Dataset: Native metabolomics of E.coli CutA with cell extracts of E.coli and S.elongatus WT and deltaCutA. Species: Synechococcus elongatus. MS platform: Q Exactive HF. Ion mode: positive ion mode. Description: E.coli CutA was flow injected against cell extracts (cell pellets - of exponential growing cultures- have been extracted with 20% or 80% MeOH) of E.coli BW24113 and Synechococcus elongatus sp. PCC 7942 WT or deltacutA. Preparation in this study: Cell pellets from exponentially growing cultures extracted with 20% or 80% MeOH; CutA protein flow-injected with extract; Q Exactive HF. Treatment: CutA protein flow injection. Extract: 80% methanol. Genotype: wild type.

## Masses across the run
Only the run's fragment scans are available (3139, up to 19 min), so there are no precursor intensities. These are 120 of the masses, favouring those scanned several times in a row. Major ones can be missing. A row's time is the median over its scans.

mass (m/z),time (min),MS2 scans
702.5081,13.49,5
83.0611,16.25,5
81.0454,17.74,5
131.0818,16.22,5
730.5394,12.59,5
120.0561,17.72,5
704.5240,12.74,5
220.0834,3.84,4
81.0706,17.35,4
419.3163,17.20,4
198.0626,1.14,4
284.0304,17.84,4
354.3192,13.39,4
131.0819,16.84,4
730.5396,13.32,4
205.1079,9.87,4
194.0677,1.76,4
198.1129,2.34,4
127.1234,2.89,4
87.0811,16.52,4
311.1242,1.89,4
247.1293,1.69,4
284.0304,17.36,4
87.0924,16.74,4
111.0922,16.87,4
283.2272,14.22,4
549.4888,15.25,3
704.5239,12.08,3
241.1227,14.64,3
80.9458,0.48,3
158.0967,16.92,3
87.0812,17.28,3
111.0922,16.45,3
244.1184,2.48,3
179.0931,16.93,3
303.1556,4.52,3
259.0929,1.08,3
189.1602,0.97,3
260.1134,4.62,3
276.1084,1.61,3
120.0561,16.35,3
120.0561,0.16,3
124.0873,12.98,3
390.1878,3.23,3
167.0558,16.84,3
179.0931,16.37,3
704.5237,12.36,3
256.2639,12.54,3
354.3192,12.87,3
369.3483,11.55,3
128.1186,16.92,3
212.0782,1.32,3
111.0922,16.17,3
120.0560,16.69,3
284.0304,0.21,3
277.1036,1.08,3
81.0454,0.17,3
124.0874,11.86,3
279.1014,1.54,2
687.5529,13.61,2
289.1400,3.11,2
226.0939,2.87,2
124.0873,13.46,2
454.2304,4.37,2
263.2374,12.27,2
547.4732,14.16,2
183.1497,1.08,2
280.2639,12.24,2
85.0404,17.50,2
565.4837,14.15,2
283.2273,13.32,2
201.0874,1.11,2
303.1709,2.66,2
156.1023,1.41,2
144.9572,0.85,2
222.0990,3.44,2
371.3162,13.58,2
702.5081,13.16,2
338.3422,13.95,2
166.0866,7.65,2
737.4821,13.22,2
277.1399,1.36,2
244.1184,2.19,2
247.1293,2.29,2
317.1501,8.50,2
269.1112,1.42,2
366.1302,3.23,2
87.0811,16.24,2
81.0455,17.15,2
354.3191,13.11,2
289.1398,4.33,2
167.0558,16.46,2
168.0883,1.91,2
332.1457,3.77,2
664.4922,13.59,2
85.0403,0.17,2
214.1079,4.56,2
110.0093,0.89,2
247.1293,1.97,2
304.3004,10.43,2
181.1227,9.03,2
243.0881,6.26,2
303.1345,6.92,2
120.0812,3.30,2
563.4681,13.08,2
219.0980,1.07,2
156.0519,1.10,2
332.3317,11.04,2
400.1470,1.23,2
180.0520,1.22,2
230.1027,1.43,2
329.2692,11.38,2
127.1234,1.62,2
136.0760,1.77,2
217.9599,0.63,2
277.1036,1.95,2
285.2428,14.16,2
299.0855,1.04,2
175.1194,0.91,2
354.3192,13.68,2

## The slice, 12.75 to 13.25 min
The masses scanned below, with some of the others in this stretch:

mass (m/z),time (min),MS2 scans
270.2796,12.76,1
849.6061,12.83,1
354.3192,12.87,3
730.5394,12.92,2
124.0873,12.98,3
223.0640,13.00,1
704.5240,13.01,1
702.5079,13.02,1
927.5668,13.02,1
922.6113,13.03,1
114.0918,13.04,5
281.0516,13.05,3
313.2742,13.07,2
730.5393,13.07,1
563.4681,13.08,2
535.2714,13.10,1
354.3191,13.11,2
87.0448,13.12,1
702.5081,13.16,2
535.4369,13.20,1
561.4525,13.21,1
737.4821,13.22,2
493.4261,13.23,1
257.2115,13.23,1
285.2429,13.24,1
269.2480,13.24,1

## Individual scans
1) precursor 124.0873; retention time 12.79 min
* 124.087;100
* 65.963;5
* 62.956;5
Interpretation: Best ion formula, uncertain: C6H10N3+. A better scan would help confirm this.

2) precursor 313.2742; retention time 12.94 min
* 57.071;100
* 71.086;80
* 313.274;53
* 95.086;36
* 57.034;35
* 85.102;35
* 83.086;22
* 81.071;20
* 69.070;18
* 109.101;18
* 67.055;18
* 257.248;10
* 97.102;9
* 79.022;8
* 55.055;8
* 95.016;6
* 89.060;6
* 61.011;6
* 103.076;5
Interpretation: Probably MG 16:0, C19H38O4, as [M+H-H2O]+.
Peak assignments: m/z 55.055 C4H7+; m/z 57.034 C3H5O+; m/z 57.071 C4H9+; m/z 67.055 C5H7+; m/z 69.070 C5H9+; m/z 71.086 C5H11+; m/z 81.071 C6H9+; m/z 83.086 C6H11+; m/z 85.102 C6H13+; m/z 95.086 C7H11+; m/z 97.102 C7H13+; m/z 103.076 C5H11O2+; m/z 109.101 C8H13+; m/z 313.274 C19H37O3+ precursor

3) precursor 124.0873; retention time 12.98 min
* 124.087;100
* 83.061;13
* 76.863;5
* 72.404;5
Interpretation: Ion formula C6H10N3+; adduct and structure open. A better scan would help confirm this.
Peak assignments: m/z 83.061 C4H7N2+ (loss of C2H3N); m/z 124.087 C6H10N3+ precursor

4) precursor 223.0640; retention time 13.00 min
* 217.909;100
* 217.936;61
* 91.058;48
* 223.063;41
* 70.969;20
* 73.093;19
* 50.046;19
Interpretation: Reads as metal adduct ion. A better scan would help confirm this.

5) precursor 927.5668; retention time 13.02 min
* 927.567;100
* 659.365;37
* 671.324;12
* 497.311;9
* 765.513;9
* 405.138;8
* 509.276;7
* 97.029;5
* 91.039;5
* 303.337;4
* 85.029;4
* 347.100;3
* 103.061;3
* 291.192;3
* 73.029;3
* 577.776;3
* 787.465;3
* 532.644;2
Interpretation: Low-mass fragments fit 97.029 C5H5O2+, 91.039 C3H7O3+, 85.029 C4H5O2+.

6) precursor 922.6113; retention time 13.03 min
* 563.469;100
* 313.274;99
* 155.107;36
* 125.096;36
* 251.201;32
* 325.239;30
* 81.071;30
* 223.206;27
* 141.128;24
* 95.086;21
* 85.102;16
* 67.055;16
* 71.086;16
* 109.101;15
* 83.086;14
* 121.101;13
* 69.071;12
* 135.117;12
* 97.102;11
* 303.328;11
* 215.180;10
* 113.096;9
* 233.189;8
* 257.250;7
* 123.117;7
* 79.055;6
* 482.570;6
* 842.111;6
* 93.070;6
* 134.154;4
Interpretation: Low-mass fragments fit 155.107 C9H15O2+, 141.128 C9H17O+, 135.117 C10H15+, 125.096 C8H13O+, 123.117 C9H15+, 113.096 C7H13O+, 109.101 C8H13+, 95.086 C7H11+, 85.102 C6H13+, 83.086 C6H11+, 81.071 C6H9+, 79.055 C6H7+, 71.086 C5H11+, 69.071 C5H9+, 67.055 C5H7+.

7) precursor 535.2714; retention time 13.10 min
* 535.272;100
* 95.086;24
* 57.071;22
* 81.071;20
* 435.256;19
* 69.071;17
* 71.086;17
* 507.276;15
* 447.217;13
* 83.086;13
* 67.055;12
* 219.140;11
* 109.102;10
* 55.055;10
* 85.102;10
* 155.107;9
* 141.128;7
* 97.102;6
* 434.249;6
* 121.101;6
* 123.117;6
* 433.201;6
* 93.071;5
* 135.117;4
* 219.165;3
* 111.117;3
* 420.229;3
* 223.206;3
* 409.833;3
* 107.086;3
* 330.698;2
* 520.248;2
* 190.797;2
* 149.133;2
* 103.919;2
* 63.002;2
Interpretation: Low-mass fragments fit 149.133 C11H17+, 141.128 C9H17O+, 135.117 C10H15+, 123.117 C9H15+, 121.101 C9H13+, 111.117 C8H15+, 109.102 C8H13+, 107.086 C8H11+, 97.102 C7H13+, 95.086 C7H11+, 93.071 C7H9+, 85.102 C6H13+, 83.086 C6H11+, 81.071 C6H9+, 71.086 C5H11+, 67.055 C5H7+, 55.055 C4H7+.

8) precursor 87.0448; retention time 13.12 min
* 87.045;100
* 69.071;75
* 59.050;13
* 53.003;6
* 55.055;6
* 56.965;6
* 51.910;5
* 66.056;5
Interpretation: Mass differences fit CO to 59.050. Low-mass fragments fit 59.050 C3H7O+, 55.055 C4H7+.

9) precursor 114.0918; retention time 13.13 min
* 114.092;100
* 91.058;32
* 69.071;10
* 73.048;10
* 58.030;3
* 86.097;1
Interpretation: Ion formula C6H12NO+; adduct and structure open.

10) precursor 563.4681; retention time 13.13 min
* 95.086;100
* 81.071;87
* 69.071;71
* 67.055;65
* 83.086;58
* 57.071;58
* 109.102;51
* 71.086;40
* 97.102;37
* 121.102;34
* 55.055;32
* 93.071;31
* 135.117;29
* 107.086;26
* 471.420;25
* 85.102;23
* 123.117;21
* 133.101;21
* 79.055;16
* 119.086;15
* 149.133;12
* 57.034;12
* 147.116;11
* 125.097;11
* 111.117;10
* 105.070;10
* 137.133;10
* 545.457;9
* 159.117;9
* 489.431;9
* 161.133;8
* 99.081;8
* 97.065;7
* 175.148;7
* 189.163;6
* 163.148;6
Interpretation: Best ion formula, uncertain: C35H63O5+.
Peak assignments: m/z 55.055 C4H7+; m/z 57.034 C3H5O+; m/z 57.071 C4H9+; m/z 67.055 C5H7+; m/z 69.071 C5H9+; m/z 71.086 C5H11+; m/z 79.055 C6H7+; m/z 81.071 C6H9+; m/z 83.086 C6H11+; m/z 85.102 C6H13+; m/z 93.071 C7H9+; m/z 95.086 C7H11+; m/z 97.065 C6H9O+; m/z 97.102 C7H13+; m/z 99.081 C6H11O+; m/z 105.070 C8H9+; m/z 107.086 C8H11+; m/z 109.102 C8H13+; m/z 111.117 C8H15+; m/z 119.086 C9H11+; m/z 121.102 C9H13+; m/z 123.117 C9H15+; m/z 125.097 C8H13O+; m/z 133.101 C10H13+; m/z 135.117 C10H15+; m/z 137.133 C10H17+; m/z 149.133 C11H17+; m/z 159.117 C12H15+; m/z 161.133 C12H17+; m/z 163.148 C12H19+; m/z 175.148 C13H19+; m/z 489.431 C32H57O3+ (loss of C3H6O2)

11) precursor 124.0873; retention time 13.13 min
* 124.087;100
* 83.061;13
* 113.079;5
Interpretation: Ion formula C6H10N3+; adduct and structure open. A better scan would help confirm this.
Peak assignments: m/z 83.061 C4H7N2+ (loss of C2H3N); m/z 124.087 C6H10N3+ precursor

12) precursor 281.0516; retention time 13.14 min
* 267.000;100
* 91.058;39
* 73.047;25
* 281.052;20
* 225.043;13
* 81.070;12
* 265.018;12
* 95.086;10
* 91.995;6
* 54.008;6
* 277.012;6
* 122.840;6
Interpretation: Reads as siloxane background ion.

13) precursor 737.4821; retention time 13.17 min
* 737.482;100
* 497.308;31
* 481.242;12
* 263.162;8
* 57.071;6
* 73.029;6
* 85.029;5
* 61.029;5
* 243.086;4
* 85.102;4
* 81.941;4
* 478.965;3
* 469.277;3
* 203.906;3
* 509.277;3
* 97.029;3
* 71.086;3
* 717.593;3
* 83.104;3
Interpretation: Low-mass fragments fit 97.029 C5H5O2+, 85.102 C6H13+, 85.029 C4H5O2+, 73.029 C3H5O2+, 71.086 C5H11+, 61.029 C2H5O2+.

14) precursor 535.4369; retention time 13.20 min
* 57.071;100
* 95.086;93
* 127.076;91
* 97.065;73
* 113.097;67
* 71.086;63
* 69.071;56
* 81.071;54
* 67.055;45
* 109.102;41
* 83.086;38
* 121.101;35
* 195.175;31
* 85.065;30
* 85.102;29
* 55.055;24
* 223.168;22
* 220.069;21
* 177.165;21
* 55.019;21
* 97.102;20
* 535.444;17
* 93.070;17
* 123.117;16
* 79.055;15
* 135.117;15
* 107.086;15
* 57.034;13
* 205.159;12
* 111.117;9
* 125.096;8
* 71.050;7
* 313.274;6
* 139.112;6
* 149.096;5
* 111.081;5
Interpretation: Best ion formula, uncertain: C33H59O5+.
Peak assignments: m/z 55.019 C3H3O+; m/z 55.055 C4H7+; m/z 57.034 C3H5O+; m/z 57.071 C4H9+; m/z 67.055 C5H7+; m/z 69.071 C5H9+; m/z 71.050 C4H7O+; m/z 71.086 C5H11+; m/z 79.055 C6H7+; m/z 81.071 C6H9+; m/z 83.086 C6H11+; m/z 85.065 C5H9O+; m/z 85.102 C6H13+; m/z 93.070 C7H9+; m/z 95.086 C7H11+; m/z 97.065 C6H9O+; m/z 97.102 C7H13+; m/z 107.086 C8H11+; m/z 109.102 C8H13+; m/z 111.081 C7H11O+; m/z 111.117 C8H15+; m/z 113.097 C7H13O+; m/z 121.101 C9H13+; m/z 123.117 C9H15+; m/z 125.096 C8H13O+; m/z 127.076 C7H11O2+; m/z 135.117 C10H15+; m/z 139.112 C9H15O+; m/z 149.096 C10H13O+; m/z 177.165 C13H21+; m/z 195.175 C13H23O+; m/z 205.159 C14H21O+; m/z 535.444 C33H59O5+ precursor

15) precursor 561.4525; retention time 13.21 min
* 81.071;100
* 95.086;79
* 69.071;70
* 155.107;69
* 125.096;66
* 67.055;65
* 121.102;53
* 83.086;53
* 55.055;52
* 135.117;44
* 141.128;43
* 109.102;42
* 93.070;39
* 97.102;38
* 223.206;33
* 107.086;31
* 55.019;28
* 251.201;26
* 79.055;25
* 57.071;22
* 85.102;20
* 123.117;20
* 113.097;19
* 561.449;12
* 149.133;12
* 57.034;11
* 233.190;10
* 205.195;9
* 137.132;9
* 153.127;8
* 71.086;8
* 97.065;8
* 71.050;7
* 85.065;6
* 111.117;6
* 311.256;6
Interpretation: Best ion formula, uncertain: C35H61O5+.
Peak assignments: m/z 55.019 C3H3O+; m/z 55.055 C4H7+; m/z 57.034 C3H5O+; m/z 57.071 C4H9+; m/z 67.055 C5H7+; m/z 69.071 C5H9+; m/z 71.050 C4H7O+; m/z 71.086 C5H11+; m/z 79.055 C6H7+; m/z 81.071 C6H9+; m/z 83.086 C6H11+; m/z 85.065 C5H9O+; m/z 85.102 C6H13+; m/z 93.070 C7H9+; m/z 95.086 C7H11+; m/z 97.065 C6H9O+; m/z 97.102 C7H13+; m/z 107.086 C8H11+; m/z 109.102 C8H13+; m/z 111.117 C8H15+; m/z 113.097 C7H13O+; m/z 121.102 C9H13+; m/z 123.117 C9H15+; m/z 125.096 C8H13O+; m/z 135.117 C10H15+; m/z 137.132 C10H17+; m/z 141.128 C9H17O+; m/z 149.133 C11H17+; m/z 153.127 C10H17O+; m/z 155.107 C9H15O2+; m/z 223.206 C15H27O+; m/z 251.201 C16H27O2+; m/z 561.449 C35H61O5+ precursor

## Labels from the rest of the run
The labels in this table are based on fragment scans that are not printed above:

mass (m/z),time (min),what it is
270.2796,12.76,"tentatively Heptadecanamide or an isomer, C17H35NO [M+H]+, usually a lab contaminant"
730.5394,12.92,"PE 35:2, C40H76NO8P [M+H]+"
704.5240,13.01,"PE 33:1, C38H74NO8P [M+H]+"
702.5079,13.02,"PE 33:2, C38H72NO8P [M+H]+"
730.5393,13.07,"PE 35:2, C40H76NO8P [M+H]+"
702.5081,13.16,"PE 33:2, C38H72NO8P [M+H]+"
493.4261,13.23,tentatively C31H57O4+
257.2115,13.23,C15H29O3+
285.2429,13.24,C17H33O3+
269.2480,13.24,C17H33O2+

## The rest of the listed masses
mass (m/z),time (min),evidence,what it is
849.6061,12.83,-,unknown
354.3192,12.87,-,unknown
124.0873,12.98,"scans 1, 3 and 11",tentatively C6H10N3+
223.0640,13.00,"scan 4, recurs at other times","probably a metal adduct ion (perhaps background, or a peak's tail)"
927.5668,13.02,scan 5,unknown
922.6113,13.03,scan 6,unknown
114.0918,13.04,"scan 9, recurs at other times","probably C6H12NO+ (perhaps background, or a peak's tail)"
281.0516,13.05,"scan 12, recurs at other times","probably a siloxane background ion (perhaps background, or a peak's tail)"
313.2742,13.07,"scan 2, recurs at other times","likely MG 16:0, C19H38O4 [M+H-H2O]+ (perhaps background, or a peak's tail)"
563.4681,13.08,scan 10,tentatively C35H63O5+
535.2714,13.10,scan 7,unknown
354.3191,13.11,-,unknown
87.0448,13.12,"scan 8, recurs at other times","unknown (perhaps background, or a peak's tail)"
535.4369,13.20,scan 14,tentatively C33H59O5+
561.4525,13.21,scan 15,tentatively C35H61O5+
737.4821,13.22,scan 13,unknown